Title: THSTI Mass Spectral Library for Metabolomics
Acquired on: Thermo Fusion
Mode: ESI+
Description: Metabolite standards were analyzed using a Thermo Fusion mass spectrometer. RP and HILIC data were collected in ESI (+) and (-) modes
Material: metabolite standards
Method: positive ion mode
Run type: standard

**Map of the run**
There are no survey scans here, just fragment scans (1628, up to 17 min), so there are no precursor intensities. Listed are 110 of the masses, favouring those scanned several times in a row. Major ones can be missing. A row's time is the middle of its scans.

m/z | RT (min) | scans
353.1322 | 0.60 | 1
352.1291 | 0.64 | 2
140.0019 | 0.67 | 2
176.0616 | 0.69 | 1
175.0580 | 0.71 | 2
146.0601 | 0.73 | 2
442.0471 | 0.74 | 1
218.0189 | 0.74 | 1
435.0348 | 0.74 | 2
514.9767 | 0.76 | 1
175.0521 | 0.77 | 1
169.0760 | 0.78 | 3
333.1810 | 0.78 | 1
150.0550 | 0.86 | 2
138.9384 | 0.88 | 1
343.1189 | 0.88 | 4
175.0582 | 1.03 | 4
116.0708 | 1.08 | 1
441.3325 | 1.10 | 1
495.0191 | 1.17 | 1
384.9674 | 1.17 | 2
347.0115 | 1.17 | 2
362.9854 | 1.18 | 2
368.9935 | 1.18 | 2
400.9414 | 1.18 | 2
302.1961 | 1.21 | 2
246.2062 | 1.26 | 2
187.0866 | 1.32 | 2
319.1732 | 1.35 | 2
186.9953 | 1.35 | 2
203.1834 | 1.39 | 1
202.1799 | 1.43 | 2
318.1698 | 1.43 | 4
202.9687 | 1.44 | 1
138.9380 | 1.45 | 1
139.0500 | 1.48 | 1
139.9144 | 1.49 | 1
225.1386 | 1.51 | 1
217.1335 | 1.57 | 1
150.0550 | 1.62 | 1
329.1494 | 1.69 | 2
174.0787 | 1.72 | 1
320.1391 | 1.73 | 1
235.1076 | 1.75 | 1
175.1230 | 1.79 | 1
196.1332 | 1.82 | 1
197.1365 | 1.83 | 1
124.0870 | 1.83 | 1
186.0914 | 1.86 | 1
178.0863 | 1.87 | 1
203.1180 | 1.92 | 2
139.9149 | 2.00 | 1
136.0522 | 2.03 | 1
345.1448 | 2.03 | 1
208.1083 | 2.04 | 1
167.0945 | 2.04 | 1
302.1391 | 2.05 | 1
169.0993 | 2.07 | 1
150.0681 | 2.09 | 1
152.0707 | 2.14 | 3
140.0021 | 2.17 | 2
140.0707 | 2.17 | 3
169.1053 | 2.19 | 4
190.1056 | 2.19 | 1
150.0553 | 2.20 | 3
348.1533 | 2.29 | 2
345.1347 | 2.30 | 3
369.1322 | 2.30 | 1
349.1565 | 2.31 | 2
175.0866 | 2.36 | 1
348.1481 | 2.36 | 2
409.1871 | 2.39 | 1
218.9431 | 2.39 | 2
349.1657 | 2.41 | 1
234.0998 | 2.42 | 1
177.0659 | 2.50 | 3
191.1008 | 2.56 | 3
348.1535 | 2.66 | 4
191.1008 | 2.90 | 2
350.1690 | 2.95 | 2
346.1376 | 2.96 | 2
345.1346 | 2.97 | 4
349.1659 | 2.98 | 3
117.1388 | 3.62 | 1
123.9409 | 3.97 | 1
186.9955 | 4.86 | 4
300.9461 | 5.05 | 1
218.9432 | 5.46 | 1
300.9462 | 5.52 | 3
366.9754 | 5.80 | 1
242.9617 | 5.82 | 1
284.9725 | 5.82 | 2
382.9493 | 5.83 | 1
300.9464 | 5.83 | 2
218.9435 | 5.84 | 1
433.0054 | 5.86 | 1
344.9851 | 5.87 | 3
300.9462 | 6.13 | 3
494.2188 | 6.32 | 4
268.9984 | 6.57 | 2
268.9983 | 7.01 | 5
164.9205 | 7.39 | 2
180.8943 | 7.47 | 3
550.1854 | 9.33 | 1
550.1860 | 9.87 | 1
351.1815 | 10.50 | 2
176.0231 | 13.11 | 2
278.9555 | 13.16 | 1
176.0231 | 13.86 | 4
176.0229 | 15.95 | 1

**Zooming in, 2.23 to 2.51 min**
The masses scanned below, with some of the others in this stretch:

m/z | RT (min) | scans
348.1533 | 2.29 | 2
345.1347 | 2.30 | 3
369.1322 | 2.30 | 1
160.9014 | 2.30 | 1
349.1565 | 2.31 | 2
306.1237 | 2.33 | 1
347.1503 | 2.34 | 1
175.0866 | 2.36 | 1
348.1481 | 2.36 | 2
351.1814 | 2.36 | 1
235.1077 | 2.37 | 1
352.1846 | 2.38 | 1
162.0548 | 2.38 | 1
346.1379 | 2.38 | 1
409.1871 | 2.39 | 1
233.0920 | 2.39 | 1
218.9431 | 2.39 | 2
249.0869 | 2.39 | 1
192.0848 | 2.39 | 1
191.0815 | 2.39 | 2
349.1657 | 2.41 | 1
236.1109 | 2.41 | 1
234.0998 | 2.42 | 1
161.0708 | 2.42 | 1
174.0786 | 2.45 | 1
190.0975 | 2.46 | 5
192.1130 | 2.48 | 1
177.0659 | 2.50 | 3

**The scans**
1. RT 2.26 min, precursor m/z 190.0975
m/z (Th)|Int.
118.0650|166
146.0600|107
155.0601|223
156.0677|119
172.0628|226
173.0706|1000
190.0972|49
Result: C10H12N3O+; most likely C10H11N3O as [M+H]+. No structure assigned.
Peak assignments: 118.0650 = C8H8N+ (loss of C2H4N2O); 146.0600 = C9H8NO+ (loss of CH4N2); 155.0601 = C10H7N2+ (loss of H2O + NH3); 156.0677 = C10H8N2+•; 172.0628 = C10H8N2O+•; 173.0706 = C10H9N2O+ (loss of NH3); 190.0972 = C10H12N3O+ precursor

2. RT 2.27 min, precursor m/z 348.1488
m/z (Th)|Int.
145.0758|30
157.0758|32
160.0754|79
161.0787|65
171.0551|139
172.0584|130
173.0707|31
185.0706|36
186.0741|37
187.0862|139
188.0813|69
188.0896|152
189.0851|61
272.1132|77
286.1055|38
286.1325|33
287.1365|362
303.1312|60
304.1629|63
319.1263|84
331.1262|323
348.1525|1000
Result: Fragments with one fitting formula: 157.0758 C10H9N2+, 145.0758 C9H9N2+.

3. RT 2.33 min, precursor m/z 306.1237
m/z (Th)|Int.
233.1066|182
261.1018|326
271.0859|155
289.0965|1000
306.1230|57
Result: C18H16N3O2+; most likely C18H15N3O2 as [M+H]+. No structure assigned.
Ranked candidates for C18H15N3O2 [M+H]+: NCCc1c[nH]c2c1C(=O)c1c(-c3ccccc3)c[nH]c1C2=O (in silico) 0.11; 3-[1-(2-aminoethyl)-2-hydroxyindol-3-yl]indol-2-one, NCCn1c(O)c(C2=c3ccccc3=NC2=O)c2ccccc21 0.06; NCCc1c[nH]c2c1C(=O)C(=O)C=C2c1c[nH]c2ccccc12 (in silico) 0.04; NCC(=O)c1ccc2[nH]c3c(c2c1)CC(=O)Nc1ccccc1-3 0.03; other 0.76
Peak assignments: 233.1066 = C16H13N2+ (loss of C2H3NO2); 261.1018 = C17H13N2O+ (loss of CH3NO); 271.0859 = C18H11N2O+ (loss of H2O + NH3); 289.0965 = C18H13N2O2+ (loss of NH3); 306.1230 = C18H16N3O2+ precursor

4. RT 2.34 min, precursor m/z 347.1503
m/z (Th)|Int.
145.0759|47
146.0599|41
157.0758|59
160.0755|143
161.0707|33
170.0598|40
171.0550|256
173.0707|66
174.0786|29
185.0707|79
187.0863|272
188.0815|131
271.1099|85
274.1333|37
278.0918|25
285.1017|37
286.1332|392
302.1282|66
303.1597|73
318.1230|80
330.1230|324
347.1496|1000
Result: C20H19N4O2+; most likely C20H18N4O2 as [M+H]+. No structure assigned.
Peak assignments: 145.0759 = C9H9N2+; 146.0599 = C9H8NO+; 157.0758 = C10H9N2+; 160.0755 = C10H10NO+; 161.0707 = C9H9N2O+; 170.0598 = C11H8NO+; 171.0550 = C10H7N2O+; 173.0707 = C10H9N2O+; 185.0707 = C11H9N2O+; 187.0863 = C11H11N2O+; 188.0815 = C10H10N3O+; 271.1099 = C18H13N3+•; 274.1333 = C18H16N3+ (loss of C2H3NO2); 278.0918 = C16H12N3O2+ (loss of C4H7N); 285.1017 = C19H13N2O+ (loss of CH6N2O); 286.1332 = C19H16N3+ (loss of CH3NO2); 302.1282 = C19H16N3O+ (loss of CH3NO); 303.1597 = C19H19N4+ (loss of CO2); 318.1230 = C19H16N3O2+ (loss of CH3N); 330.1230 = C20H16N3O2+ (loss of NH3); 347.1496 = C20H19N4O2+ precursor

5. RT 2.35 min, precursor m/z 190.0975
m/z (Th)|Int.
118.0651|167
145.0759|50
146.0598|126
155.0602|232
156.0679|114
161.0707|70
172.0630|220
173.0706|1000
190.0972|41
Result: C10H12N3O+; most likely C10H11N3O as [M+H]+. No structure assigned.
Peak assignments: 118.0651 = C8H8N+ (loss of C2H4N2O); 145.0759 = C9H9N2+ (loss of CH3NO); 146.0598 = C9H8NO+ (loss of CH4N2); 155.0602 = C10H7N2+ (loss of H2O + NH3); 156.0679 = C10H8N2+•; 161.0707 = C9H9N2O+ (loss of CH3N); 172.0630 = C10H8N2O+•; 173.0706 = C10H9N2O+ (loss of NH3); 190.0972 = C10H12N3O+ precursor

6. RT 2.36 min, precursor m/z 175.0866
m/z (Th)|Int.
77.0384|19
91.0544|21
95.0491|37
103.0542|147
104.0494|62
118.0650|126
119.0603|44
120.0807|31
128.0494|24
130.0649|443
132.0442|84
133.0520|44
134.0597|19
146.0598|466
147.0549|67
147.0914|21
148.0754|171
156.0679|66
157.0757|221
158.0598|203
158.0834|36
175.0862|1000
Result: Ion formula C10H11N2O+; adduct and structure open.
Peak assignments: 77.0384 = C6H5+ (loss of C4H6N2O); 91.0544 = C7H7+ (loss of C3H4N2O); 95.0491 = C6H7O+ (loss of C4H4N2); 103.0542 = C8H7+ (loss of C2H4N2O); 104.0494 = C7H6N+ (loss of C3H5NO); 118.0650 = C8H8N+ (loss of C2H3NO); 119.0603 = C7H7N2+ (loss of C3H4O); 120.0807 = C8H10N+ (loss of C2HNO); 128.0494 = C9H6N+ (loss of CH5NO); 130.0649 = C9H8N+ (loss of CH3NO); 132.0442 = C8H6NO+ (loss of C2H5N); 134.0597 = C8H8NO+ (loss of C2H3N); 146.0598 = C9H8NO+ (loss of CH3N); 147.0549 = C8H7N2O+ (loss of C2H4); 147.0914 = C9H11N2+ (loss of CO); 148.0754 = C9H10NO+ (loss of HCN); 156.0679 = C10H8N2+•; 157.0757 = C10H9N2+ (loss of H2O); 158.0598 = C10H8NO+ (loss of NH3); 175.0862 = C10H11N2O+ precursor

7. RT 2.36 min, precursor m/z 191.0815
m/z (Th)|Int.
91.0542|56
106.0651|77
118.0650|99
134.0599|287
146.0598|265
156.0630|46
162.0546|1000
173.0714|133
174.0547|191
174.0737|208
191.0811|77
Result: Ion formula C10H11N2O2+; adduct and structure open.
Peak assignments: 91.0542 = C7H7+; 106.0651 = C7H8N+ (loss of C3H3NO2); 118.0650 = C8H8N+ (loss of C2H3NO2); 134.0599 = C8H8NO+ (loss of C2H3NO); 146.0598 = C9H8NO+ (loss of CH3NO); 162.0546 = C9H8NO2+ (loss of CH3N); 173.0714 = C10H9N2O+ (loss of H2O); 174.0547 = C10H8NO2+ (loss of NH3); 191.0811 = C10H11N2O2+ precursor

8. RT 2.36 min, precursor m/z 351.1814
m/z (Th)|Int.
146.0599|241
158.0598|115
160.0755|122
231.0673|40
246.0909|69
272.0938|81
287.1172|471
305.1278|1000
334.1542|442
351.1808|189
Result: C20H23N4O2+; most likely C20H22N4O2 as [M+H]+. No structure assigned. Class: Indoles and derivatives.
Ranked candidates for C20H22N4O2 [M+H]+: NCCc1c[nH]c2ccc(O)c(-c3c(O)ccc4[nH]cc(CCN)c34)c12 0.18; NCCc1cn(-c2c(O)ccc3[nH]cc(CCN)c23)c2ccc(O)cc12 0.08; NCCc1c(-c2c(O)ccc3[nH]cc(CCN)c23)[nH]c2ccc(O)cc12 0.06; other 0.68
Peak assignments: 146.0599 = C9H8NO+; 158.0598 = C10H8NO+; 160.0755 = C10H10NO+; 246.0909 = C17H12NO+; 287.1172 = C19H15N2O+; 305.1278 = C19H17N2O2+ (loss of CH6N2); 334.1542 = C20H20N3O2+ (loss of NH3); 351.1808 = C20H23N4O2+ precursor

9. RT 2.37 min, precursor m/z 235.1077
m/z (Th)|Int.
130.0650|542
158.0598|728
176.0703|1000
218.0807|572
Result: C12H15N2O3+; most likely C12H14N2O3 as [M+H]+. No structure assigned.
Peak assignments: 130.0650 = C9H8N+; 158.0598 = C10H8NO+ (loss of C2H7NO2); 176.0703 = C10H10NO2+ (loss of C2H5NO); 218.0807 = C12H12NO3+ (loss of NH3)

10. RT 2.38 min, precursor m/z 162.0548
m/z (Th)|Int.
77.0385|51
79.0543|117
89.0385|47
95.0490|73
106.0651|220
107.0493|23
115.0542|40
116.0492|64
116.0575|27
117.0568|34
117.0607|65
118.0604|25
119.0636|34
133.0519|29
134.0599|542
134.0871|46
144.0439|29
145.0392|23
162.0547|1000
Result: Ion formula C9H8NO2+; adduct and structure open.
Peak assignments: 77.0385 = C6H5+ (loss of C3H3NO2); 79.0543 = C6H7+ (loss of C3HNO2); 89.0385 = C7H5+ (loss of C2H3NO2); 95.0490 = C6H7O+ (loss of C3HNO); 106.0651 = C7H8N+ (loss of C2O2); 107.0493 = C7H7O+ (loss of C2HNO); 116.0492 = C8H6N+ (loss of CH2O2); 134.0599 = C8H8NO+ (loss of CO); 144.0439 = C9H6NO+ (loss of H2O); 162.0547 = C9H8NO2+ precursor

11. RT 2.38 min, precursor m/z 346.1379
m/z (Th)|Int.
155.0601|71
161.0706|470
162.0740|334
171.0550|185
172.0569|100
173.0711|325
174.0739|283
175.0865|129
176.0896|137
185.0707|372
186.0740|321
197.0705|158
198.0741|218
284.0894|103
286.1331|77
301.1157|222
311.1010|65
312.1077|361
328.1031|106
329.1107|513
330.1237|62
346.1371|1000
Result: Ion formula C20H17N4O2+; adduct and structure open. The selected precursor is its M+1 isotope peak.

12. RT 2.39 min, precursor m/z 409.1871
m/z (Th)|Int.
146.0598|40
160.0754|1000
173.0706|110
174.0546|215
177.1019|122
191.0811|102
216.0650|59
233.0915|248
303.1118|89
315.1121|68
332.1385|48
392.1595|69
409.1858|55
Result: C22H25N4O4+; most likely C22H24N4O4 as [M+H]+. No structure assigned.
Peak assignments: 146.0598 = C9H8NO+; 160.0754 = C10H10NO+; 173.0706 = C10H9N2O+; 174.0546 = C10H8NO2+; 177.1019 = C10H13N2O+; 191.0811 = C10H11N2O2+; 216.0650 = C12H10NO3+; 233.0915 = C12H13N2O3+; 303.1118 = C19H15N2O2+; 315.1121 = C20H15N2O2+; 332.1385 = C20H18N3O2+ (loss of C2H7NO2); 392.1595 = C22H22N3O4+ (loss of NH3); 409.1858 = C22H25N4O4+ precursor

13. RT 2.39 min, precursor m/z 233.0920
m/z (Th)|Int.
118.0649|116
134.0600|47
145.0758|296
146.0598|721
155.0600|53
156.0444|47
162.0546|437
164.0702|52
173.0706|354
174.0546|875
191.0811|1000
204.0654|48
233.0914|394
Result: Ion formula C12H13N2O3+; adduct and structure open.
Peak assignments: 118.0649 = C8H8N+; 134.0600 = C8H8NO+ (loss of C4H5NO2); 145.0758 = C9H9N2+ (loss of C3H4O3); 146.0598 = C9H8NO+ (loss of C3H5NO2); 155.0600 = C10H7N2+ (loss of C2H6O3); 156.0444 = C10H6NO+ (loss of C2H7NO2); 162.0546 = C9H8NO2+ (loss of C3H5NO); 164.0702 = C9H10NO2+ (loss of C3H3NO); 173.0706 = C10H9N2O+ (loss of C2H4O2); 174.0546 = C10H8NO2+ (loss of C2H5NO); 191.0811 = C10H11N2O2+ (loss of C2H2O); 204.0654 = C11H10NO3+ (loss of CH3N); 233.0914 = C12H13N2O3+ precursor

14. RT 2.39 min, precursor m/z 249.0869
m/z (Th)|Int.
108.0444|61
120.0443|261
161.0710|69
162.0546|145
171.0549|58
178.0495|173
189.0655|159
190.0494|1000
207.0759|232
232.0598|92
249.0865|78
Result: C12H13N2O4+; most likely C12H12N2O4 as [M+H]+. No structure assigned.
Peak assignments: 108.0444 = C6H6NO+; 120.0443 = C7H6NO+; 161.0710 = C9H9N2O+ (loss of C3H4O3); 162.0546 = C9H8NO2+ (loss of C3H5NO2); 171.0549 = C10H7N2O+ (loss of C2H6O3); 178.0495 = C9H8NO3+ (loss of C3H5NO); 189.0655 = C10H9N2O2+ (loss of C2H4O2); 190.0494 = C10H8NO3+ (loss of C2H5NO); 207.0759 = C10H11N2O3+ (loss of C2H2O); 232.0598 = C12H10NO4+ (loss of NH3); 249.0865 = C12H13N2O4+ precursor

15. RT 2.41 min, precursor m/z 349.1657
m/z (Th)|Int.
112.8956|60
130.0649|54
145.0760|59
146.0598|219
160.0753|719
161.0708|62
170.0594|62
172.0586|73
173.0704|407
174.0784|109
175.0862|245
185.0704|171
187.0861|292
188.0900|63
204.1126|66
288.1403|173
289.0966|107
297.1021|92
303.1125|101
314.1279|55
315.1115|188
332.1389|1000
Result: C20H21N4O2+; most likely C20H20N4O2 as [M+H]+. No structure assigned.
Peak assignments: 130.0649 = C9H8N+; 145.0760 = C9H9N2+; 146.0598 = C9H8NO+; 160.0753 = C10H10NO+; 161.0708 = C9H9N2O+; 170.0594 = C11H8NO+; 173.0704 = C10H9N2O+; 174.0784 = C10H10N2O+•; 175.0862 = C10H11N2O+; 185.0704 = C11H9N2O+; 187.0861 = C11H11N2O+; 204.1126 = C11H14N3O+; 289.0966 = C18H13N2O2+ (loss of C2H8N2); 303.1125 = C19H15N2O2+ (loss of CH6N2); 314.1279 = C20H16N3O+ (loss of H2O + NH3); 332.1389 = C20H18N3O2+ (loss of NH3)

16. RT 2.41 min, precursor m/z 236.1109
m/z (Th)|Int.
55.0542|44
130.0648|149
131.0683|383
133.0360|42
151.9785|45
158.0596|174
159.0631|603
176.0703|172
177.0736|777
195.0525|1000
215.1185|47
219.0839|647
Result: Ion formula C12H15N2O3+; adduct and structure open. The selected precursor is its M+1 isotope peak.

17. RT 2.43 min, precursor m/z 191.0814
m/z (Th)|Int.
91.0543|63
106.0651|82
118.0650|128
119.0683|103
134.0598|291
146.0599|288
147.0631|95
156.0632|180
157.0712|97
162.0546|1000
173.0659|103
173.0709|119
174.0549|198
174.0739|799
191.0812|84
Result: Ion formula C10H11N2O2+; adduct and structure open.
Peak assignments: 91.0543 = C7H7+; 106.0651 = C7H8N+ (loss of C3H3NO2); 118.0650 = C8H8N+ (loss of C2H3NO2); 134.0598 = C8H8NO+ (loss of C2H3NO); 146.0599 = C9H8NO+ (loss of CH3NO); 162.0546 = C9H8NO2+ (loss of CH3N); 173.0709 = C10H9N2O+ (loss of H2O); 174.0549 = C10H8NO2+ (loss of NH3); 191.0812 = C10H11N2O2+ precursor

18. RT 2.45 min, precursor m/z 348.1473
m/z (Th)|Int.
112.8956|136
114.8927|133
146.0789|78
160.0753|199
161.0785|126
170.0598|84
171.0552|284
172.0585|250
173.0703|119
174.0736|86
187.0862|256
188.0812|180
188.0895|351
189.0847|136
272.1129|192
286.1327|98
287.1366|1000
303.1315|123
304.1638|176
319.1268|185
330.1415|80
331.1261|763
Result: Fragments with one fitting formula: 173.0703 C10H9N2O+, 160.0753 C10H10NO+.

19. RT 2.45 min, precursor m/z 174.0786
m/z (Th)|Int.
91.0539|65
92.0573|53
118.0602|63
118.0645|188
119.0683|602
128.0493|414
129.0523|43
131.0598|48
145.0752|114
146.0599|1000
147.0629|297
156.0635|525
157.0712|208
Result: Fragments with one fitting formula: 128.0493 C9H6N+.

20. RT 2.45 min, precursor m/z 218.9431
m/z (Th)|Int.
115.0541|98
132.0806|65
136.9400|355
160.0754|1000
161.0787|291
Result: Not annotated.

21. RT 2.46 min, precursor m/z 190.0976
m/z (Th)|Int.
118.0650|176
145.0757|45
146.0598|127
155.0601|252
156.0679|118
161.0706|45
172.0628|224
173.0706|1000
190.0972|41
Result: C10H12N3O+; most likely C10H11N3O as [M+H]+. No structure assigned.
Peak assignments: 118.0650 = C8H8N+ (loss of C2H4N2O); 145.0757 = C9H9N2+ (loss of CH3NO); 146.0598 = C9H8NO+ (loss of CH4N2); 155.0601 = C10H7N2+ (loss of H2O + NH3); 156.0679 = C10H8N2+•; 161.0706 = C9H9N2O+ (loss of CH3N); 172.0628 = C10H8N2O+•; 173.0706 = C10H9N2O+ (loss of NH3); 190.0972 = C10H12N3O+ precursor

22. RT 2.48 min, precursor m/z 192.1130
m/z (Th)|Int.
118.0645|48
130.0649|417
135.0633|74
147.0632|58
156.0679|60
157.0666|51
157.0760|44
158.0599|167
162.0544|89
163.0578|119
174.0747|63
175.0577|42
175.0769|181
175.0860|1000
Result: C10H14N3O+; most likely C10H13N3O as [M+H]+. No structure assigned.
Ranked candidates for C10H13N3O [M+H]+: NCCc1c[nH]c2ccc(O)c(N)c12 (in silico) 0.07; NCCc1c[nH]c2cc(O)c(N)cc12 (in silico) 0.07; 5-amino-3-(2-aminoethyl)-1H-indol-4-ol, NCCc1c[nH]c2ccc(N)c(O)c12 0.04; NCCc1c[nH]c2cc(N)c(O)cc12 (in silico) 0.03; other 0.79
Peak assignments: 118.0645 = C8H8N+ (loss of C2H6N2O); 130.0649 = C9H8N+ (loss of CH6N2O); 157.0760 = C10H9N2+ (loss of H2O + NH3); 175.0860 = C10H11N2O+ (loss of NH3)

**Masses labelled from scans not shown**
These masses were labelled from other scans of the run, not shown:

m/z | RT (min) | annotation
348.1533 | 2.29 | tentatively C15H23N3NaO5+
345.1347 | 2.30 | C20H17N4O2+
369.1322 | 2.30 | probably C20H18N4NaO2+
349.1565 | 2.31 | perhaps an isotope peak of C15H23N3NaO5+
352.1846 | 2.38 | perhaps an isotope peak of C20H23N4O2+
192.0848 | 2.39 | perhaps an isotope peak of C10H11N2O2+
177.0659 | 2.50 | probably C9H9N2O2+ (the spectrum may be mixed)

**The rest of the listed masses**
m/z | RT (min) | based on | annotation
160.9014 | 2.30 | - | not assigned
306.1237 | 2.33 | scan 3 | probably C18H15N3O2 [M+H]+
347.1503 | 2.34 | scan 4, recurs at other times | probably C20H18N4O2 [M+H]+ (perhaps background, or a peak's tail)
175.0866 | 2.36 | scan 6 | C10H11N2O+
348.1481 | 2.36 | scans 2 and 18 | not assigned
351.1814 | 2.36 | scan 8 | probably C20H22N4O2 [M+H]+
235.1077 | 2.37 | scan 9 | probably C12H14N2O3 [M+H]+
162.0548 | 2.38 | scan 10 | C9H8NO2+
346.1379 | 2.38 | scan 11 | perhaps an isotope peak of C20H17N4O2+
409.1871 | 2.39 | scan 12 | probably C22H24N4O4 [M+H]+
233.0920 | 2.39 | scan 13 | C12H13N2O3+
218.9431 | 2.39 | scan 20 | not assigned
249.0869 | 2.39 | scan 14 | probably C12H12N2O4 [M+H]+
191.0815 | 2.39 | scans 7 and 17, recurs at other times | C10H11N2O2+ (perhaps background, or a peak's tail)
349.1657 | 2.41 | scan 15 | probably C20H20N4O2 [M+H]+
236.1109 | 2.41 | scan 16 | perhaps an isotope peak of C12H15N2O3+
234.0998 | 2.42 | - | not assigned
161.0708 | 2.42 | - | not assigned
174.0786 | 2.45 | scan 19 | not assigned
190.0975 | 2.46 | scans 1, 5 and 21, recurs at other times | probably C10H11N3O [M+H]+ (perhaps background, or a peak's tail)
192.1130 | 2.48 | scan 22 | probably C10H13N3O [M+H]+